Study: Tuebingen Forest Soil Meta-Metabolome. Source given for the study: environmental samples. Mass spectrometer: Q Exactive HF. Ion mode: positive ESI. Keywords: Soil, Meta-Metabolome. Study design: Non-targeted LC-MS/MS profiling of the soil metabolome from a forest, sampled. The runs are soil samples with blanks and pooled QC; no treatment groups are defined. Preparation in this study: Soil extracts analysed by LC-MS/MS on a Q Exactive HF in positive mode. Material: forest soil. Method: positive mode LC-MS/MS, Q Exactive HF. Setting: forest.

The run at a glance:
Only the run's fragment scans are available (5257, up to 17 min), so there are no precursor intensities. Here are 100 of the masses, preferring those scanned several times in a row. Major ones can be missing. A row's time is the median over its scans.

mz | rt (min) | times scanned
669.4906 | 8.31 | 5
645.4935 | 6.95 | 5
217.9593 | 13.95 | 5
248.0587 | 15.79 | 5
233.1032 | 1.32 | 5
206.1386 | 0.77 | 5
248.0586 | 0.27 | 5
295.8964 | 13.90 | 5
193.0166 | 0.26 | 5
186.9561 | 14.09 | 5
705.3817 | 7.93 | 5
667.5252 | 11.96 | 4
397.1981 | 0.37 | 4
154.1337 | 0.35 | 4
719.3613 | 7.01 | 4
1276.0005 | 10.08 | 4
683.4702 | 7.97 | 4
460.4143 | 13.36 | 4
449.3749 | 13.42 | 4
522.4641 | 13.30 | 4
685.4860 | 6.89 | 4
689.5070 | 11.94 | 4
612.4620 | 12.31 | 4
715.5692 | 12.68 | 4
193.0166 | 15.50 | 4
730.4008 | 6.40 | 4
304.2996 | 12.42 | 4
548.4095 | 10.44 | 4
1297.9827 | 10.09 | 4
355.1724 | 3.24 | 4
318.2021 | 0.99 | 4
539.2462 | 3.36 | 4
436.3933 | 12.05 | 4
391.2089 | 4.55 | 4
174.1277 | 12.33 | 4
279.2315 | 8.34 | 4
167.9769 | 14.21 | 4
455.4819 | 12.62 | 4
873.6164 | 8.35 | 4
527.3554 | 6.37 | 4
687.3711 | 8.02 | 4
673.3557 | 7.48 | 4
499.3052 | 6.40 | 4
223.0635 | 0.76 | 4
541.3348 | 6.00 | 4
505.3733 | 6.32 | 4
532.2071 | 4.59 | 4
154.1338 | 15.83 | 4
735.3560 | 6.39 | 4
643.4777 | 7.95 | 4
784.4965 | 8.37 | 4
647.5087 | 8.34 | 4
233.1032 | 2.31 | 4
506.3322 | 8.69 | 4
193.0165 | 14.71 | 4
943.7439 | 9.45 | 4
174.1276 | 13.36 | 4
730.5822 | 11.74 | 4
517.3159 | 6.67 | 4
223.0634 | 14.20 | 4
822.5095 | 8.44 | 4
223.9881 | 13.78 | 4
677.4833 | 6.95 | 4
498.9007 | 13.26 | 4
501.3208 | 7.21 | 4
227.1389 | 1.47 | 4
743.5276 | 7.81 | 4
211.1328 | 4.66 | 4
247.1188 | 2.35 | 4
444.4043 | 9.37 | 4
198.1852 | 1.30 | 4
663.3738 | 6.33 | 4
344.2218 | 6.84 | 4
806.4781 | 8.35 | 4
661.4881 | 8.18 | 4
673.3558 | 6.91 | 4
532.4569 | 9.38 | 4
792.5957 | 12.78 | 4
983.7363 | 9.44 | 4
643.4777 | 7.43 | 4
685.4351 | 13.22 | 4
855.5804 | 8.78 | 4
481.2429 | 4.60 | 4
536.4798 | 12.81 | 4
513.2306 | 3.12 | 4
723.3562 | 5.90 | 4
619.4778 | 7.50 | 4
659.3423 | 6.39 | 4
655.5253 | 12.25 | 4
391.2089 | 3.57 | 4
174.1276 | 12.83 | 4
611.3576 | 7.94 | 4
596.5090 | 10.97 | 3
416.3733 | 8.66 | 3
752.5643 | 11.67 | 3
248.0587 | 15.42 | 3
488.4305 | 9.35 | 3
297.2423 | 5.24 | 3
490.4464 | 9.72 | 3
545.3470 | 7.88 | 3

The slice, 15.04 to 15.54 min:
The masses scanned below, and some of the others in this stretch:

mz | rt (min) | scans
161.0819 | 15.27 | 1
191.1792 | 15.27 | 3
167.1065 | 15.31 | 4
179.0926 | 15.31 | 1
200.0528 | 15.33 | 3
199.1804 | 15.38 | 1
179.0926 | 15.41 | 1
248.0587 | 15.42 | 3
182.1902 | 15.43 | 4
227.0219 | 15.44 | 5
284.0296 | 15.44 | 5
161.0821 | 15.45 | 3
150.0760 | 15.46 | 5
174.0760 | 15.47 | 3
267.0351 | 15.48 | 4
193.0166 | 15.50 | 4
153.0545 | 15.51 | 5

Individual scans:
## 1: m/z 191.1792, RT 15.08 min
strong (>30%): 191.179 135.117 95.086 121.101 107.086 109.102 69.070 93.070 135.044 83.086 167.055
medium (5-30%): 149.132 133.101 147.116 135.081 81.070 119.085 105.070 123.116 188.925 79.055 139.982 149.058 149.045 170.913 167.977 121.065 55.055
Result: Ion formula C14H23+; adduct and structure open. (p = 0.99).
Peaks: 55.055 = C4H7+ | 69.070 = C5H9+ | 79.055 = C6H7+ | 81.070 = C6H9+ | 83.086 = C6H11+ | 93.070 = C7H9+ | 95.086 = C7H11+ | 105.070 = C8H9+ | 107.086 = C8H11+ | 109.102 = C8H13+ | 119.085 = C9H11+ | 149.132 = C11H17+ | 191.179 = precursor

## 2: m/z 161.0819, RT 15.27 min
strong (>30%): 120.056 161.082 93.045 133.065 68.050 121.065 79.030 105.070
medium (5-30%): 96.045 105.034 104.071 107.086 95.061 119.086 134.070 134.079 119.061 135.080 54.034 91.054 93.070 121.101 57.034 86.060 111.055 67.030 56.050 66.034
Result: Ion formula C8H9N4+; adduct and structure open. (p = 0.96).
Peaks: 54.034 = C3H4N+ | 56.050 = C3H6N+ | 66.034 = C4H4N+ | 67.030 = C3H3N2+ | 68.050 = C4H6N+ | 79.030 = C4H3N2+ | 93.045 = C5H5N2+ | 95.061 = C5H7N2+ | 119.061 = C7H7N2+ | 120.056 = C6H6N3+ | 135.080 = C7H9N3+• | 161.082 = precursor

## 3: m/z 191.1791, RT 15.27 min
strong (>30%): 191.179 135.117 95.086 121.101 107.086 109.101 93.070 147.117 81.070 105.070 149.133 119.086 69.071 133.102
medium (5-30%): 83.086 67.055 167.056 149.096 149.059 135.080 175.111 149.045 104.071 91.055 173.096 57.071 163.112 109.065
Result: Ion formula C14H23+; adduct and structure open. (p = 1.00).
Peaks: 57.071 = C4H9+ | 67.055 = C5H7+ | 69.071 = C5H9+ | 81.070 = C6H9+ | 83.086 = C6H11+ | 91.055 = C7H7+ | 93.070 = C7H9+ | 95.086 = C7H11+ | 105.070 = C8H9+ | 107.086 = C8H11+ | 109.101 = C8H13+ | 119.086 = C9H11+ | 149.133 = C11H17+ | 191.179 = precursor

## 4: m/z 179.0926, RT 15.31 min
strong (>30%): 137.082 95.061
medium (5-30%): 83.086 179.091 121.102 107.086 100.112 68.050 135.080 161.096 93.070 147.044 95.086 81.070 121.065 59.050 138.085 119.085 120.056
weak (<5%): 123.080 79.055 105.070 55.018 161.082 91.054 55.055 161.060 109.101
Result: Tentative composition C8H11N4O+. (p = 0.83).
Peaks: 59.050 = C3H7O+ | 68.050 = C4H6N+ | 79.055 = C6H7+ | 81.070 = C6H9+ | 83.086 = C6H11+ | 95.061 = C5H7N2+ | 120.056 = C6H6N3+ | 137.082 = C6H9N4+ | 179.091 = precursor

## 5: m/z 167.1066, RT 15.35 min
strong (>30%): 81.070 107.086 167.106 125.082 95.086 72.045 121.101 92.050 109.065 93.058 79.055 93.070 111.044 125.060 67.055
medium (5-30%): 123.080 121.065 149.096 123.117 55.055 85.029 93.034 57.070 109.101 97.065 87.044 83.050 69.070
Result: Ion C10H15O2+, likely [M+H]+ of C10H14O2; structure open. (p = 0.91).
Peaks: 55.055 = C4H7+ | 57.070 = C4H9+ | 67.055 = C5H7+ | 69.070 = C5H9+ | 79.055 = C6H7+ | 81.070 = C6H9+ | 83.050 = C5H7O+ | 85.029 = C4H5O2+ | 87.044 = C4H7O2+ | 93.034 = C6H5O+ | 93.070 = C7H9+ | 95.086 = C7H11+ | 97.065 = C6H9O+ | 107.086 = C8H11+ | 109.065 = C7H9O+ | 109.101 = C8H13+ | 111.044 = C6H7O2+ | 121.065 = C8H9O+ | 123.080 = C8H11O+ | 125.060 = C7H9O2+ | 149.096 = C10H13O+ | 167.106 = precursor

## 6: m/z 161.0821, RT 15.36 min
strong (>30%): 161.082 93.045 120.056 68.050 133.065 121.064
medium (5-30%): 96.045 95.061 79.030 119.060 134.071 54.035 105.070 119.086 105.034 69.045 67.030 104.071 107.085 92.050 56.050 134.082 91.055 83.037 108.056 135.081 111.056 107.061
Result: Ion formula C8H9N4+; adduct and structure open. (p = 1.00).
Peaks: 54.035 = C3H4N+ | 56.050 = C3H6N+ | 67.030 = C3H3N2+ | 68.050 = C4H6N+ | 69.045 = C3H5N2+ | 79.030 = C4H3N2+ | 92.050 = C6H6N+ | 93.045 = C5H5N2+ | 95.061 = C5H7N2+ | 107.061 = C6H7N2+ | 108.056 = C5H6N3+ | 119.060 = C7H7N2+ | 120.056 = C6H6N3+ | 121.064 = C6H7N3+• | 161.082 = precursor

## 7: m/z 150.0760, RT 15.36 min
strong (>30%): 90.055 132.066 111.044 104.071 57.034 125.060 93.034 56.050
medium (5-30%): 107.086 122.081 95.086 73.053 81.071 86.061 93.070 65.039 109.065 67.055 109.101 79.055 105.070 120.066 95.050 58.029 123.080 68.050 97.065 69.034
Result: Ion formula C5H12NO4+; adduct and structure open. (p = 0.99).
Peaks: 56.050 = C3H6N+ | 57.034 = C3H5O+ | 58.029 = C2H4NO+ | 68.050 = C4H6N+ | 69.034 = C4H5O+ | 86.061 = C4H8NO+ | 90.055 = C3H8NO2+ | 104.071 = C4H10NO2+ | 120.066 = C4H10NO3+ | 122.081 = C4H12NO3+ | 132.066 = C5H10NO3+

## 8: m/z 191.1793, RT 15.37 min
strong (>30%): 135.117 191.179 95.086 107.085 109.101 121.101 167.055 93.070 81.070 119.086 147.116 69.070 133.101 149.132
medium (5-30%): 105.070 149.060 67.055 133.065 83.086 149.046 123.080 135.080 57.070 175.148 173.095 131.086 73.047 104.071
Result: Ion formula C14H23+; adduct and structure open. (p = 1.00).
Peaks: 57.070 = C4H9+ | 67.055 = C5H7+ | 69.070 = C5H9+ | 81.070 = C6H9+ | 83.086 = C6H11+ | 93.070 = C7H9+ | 95.086 = C7H11+ | 105.070 = C8H9+ | 107.085 = C8H11+ | 109.101 = C8H13+ | 119.086 = C9H11+ | 149.132 = C11H17+ | 175.148 = C13H19+ | 191.179 = precursor

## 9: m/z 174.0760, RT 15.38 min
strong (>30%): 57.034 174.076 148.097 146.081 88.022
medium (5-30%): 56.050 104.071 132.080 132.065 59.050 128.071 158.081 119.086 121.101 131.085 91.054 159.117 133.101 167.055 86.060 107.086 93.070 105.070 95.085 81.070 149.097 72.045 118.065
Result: Ion formula C7H12NO4+; adduct and structure open. (p = 0.98).
Peaks: 56.050 = C3H6N+ | 57.034 = C3H5O+ | 59.050 = C3H7O+ | 72.045 = C3H6NO+ | 81.070 = C6H9+ | 86.060 = C4H8NO+ | 104.071 = C4H10NO2+ | 128.071 = C6H10NO2+ | 132.065 = C5H10NO3+ | 146.081 = C6H12NO3+ | 174.076 = precursor

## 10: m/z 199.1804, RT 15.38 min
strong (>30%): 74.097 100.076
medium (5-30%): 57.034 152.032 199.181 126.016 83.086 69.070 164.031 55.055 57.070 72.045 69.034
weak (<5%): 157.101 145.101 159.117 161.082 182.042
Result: Ion C11H23N2O+, likely [M+H]+ of C11H22N2O; structure open. (p = 0.97).
Peaks: 55.055 = C4H7+ | 57.034 = C3H5O+ | 57.070 = C4H9+ | 69.034 = C4H5O+ | 69.070 = C5H9+ | 72.045 = C3H6NO+ | 74.097 = C4H12N+ | 83.086 = C6H11+ | 100.076 = C5H10NO+ | 199.181 = precursor
Structure candidates for C11H22N2O [M+H]+, most likely first: 3-cyclohexyl-1,1-diethylurea, CCN(CC)C(=O)NC1CCCCC1 0.30 | not listed 0.70

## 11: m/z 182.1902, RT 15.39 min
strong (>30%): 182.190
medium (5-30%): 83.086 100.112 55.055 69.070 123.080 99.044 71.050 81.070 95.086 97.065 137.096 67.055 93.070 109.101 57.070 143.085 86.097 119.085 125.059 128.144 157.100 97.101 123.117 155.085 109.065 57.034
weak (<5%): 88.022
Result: Ion formula C12H24N+; adduct and structure open. (p = 0.99).
Peaks: 55.055 = C4H7+ | 57.070 = C4H9+ | 67.055 = C5H7+ | 69.070 = C5H9+ | 81.070 = C6H9+ | 83.086 = C6H11+ | 86.097 = C5H12N+ | 93.070 = C7H9+ | 95.086 = C7H11+ | 97.101 = C7H13+ | 100.112 = C6H14N+ | 109.101 = C8H13+ | 128.144 = C8H18N+ | 182.190 = precursor

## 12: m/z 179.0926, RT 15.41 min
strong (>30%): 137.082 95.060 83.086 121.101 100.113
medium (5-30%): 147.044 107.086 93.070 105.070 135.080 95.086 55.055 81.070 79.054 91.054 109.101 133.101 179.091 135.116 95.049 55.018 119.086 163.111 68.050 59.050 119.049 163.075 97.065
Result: Ion C8H11N4O+, likely [M+H]+ of C8H10N4O; structure open. A better scan would help confirm this. (p = 0.81).
Peaks: 55.018 = C3H3O+ | 55.055 = C4H7+ | 59.050 = C3H7O+ | 68.050 = C4H6N+ | 79.054 = C6H7+ | 81.070 = C6H9+ | 83.086 = C6H11+ | 95.049 = C6H7O+ | 95.060 = C5H7N2+ | 137.082 = C6H9N4+ | 179.091 = precursor

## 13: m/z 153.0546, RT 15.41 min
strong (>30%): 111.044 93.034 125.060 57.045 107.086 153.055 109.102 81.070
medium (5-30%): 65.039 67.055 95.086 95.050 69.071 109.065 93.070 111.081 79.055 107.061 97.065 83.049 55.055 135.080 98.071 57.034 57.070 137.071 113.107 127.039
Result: Ion C8H9O3+, likely [M+H]+ of C8H8O3; structure open. (p = 0.85).
Peaks: 55.055 = C4H7+ | 57.034 = C3H5O+ | 65.039 = C5H5+ | 67.055 = C5H7+ | 69.071 = C5H9+ | 79.055 = C6H7+ | 81.070 = C6H9+ | 83.049 = C5H7O+ | 93.034 = C6H5O+ | 95.050 = C6H7O+ | 97.065 = C6H9O+ | 109.065 = C7H9O+ | 111.044 = C6H7O2+ | 125.060 = C7H9O2+ | 127.039 = C6H7O3+ | 153.055 = precursor
Structure candidates, most likely first: Vanillin, COc1cc(C=O)ccc1O as [M+H]+ 0.44 | methyl 3-formylcyclopenta-2,4-diene-1-carboxylate, COC(=O)C1C=CC(C=O)=C1 as [M+H]+ 0.06 | (3-hydroxy-4-methoxyphenyl)methanediol, COc1ccc(C(O)O)cc1O as [M+H-H2O]+ 0.05 | not listed 0.45

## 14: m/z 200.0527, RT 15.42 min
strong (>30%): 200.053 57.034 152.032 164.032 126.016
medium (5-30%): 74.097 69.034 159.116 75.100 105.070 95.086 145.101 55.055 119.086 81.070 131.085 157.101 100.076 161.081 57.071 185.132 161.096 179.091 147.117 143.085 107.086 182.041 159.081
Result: Mass differences fit 2 H2O to 164.032. Small ions: 100.076 C5H10NO+, 69.034 C4H5O+.

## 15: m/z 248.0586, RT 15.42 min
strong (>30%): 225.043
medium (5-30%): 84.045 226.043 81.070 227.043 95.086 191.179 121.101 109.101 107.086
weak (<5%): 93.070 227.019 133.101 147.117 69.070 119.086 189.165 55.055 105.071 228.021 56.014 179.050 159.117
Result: Reads as siloxane background ion. (p = 0.95)

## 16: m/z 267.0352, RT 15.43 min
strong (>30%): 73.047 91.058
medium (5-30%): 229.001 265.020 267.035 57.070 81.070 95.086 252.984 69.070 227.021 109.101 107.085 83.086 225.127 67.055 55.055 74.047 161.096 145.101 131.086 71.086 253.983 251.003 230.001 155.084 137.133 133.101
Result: Unassigned.

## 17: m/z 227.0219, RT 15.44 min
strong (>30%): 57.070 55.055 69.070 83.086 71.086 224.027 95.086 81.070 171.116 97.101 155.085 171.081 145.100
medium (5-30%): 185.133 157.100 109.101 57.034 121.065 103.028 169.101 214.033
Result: Small ions: 71.086 C5H11+, 57.034 C3H5O+.

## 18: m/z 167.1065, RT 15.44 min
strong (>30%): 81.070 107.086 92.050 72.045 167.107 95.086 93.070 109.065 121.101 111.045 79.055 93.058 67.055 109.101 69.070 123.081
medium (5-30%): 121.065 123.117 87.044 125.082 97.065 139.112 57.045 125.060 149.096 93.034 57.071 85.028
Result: Mass differences fit CO to 139.112, C2H6O to 121.065, C4H8 to 111.045, C2H4O2 to 107.086. Small ions: 149.096 C10H13O+, 139.112 C9H15O+, 125.060 C7H9O2+, 123.081 C8H11O+, 121.065 C8H9O+, 111.045 C6H7O2+, 109.101 C8H13+, 109.065 C7H9O+, 107.086 C8H11+, 97.065 C6H9O+, 95.086 C7H11+, 93.070 C7H9+, 93.034 C6H5O+, 92.050 C6H6N+, 87.044 C4H7O2+, 85.028 C4H5O2+, 69.070 C5H9+, 67.055 C5H7+.

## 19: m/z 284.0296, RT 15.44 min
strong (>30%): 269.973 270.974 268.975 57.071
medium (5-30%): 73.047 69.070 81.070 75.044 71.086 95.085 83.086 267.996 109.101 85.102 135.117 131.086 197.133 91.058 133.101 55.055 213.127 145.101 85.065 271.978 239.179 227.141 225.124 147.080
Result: Small ions: 83.086 C6H11+, 81.070 C6H9+, 75.044 C3H7O2+, 71.086 C5H11+, 69.070 C5H9+, 55.055 C4H7+.

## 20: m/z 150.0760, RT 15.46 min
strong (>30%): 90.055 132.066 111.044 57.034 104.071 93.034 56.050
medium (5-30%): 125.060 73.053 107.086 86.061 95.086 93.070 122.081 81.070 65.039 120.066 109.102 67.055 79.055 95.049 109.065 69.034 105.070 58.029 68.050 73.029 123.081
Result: Ion formula C5H12NO4+; adduct and structure open. (p = 0.99).
Peaks: 56.050 = C3H6N+ | 57.034 = C3H5O+ | 58.029 = C2H4NO+ | 68.050 = C4H6N+ | 69.034 = C4H5O+ | 73.029 = C3H5O2+ | 86.061 = C4H8NO+ | 90.055 = C3H8NO2+ | 104.071 = C4H10NO2+ | 120.066 = C4H10NO3+ | 122.081 = C4H12NO3+ | 132.066 = C5H10NO3+

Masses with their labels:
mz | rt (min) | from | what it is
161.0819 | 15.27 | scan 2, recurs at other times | C8H9N4+ (perhaps background, or a peak's tail)
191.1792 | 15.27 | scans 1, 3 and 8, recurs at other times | C14H23+ (perhaps background, or a peak's tail)
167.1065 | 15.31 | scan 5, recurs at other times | probably C10H14O2 [M+H]+ (perhaps background, or a peak's tail)
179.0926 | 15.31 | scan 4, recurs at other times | tentatively C8H11N4O+ (perhaps background, or a peak's tail)
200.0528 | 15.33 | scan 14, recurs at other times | unknown (perhaps background, or a peak's tail)
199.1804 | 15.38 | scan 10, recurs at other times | probably C11H22N2O [M+H]+ (perhaps background, or a peak's tail)
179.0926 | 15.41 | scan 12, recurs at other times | probably C8H10N4O [M+H]+ (perhaps background, or a peak's tail)
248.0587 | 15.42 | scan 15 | probably a siloxane background ion
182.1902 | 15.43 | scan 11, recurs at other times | C12H24N+ (perhaps background, or a peak's tail)
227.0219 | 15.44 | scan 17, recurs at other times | unknown (perhaps background, or a peak's tail)
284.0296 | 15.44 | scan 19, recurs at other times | unknown (perhaps background, or a peak's tail)
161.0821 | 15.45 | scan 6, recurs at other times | C8H9N4+ (perhaps background, or a peak's tail)
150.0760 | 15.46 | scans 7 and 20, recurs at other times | C5H12NO4+ (perhaps background, or a peak's tail)
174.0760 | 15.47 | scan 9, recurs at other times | C7H12NO4+ (perhaps background, or a peak's tail)
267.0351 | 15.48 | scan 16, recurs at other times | unknown (perhaps background, or a peak's tail)
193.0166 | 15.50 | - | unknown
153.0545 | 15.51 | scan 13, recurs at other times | probably C8H8O3 [M+H]+ (perhaps background, or a peak's tail)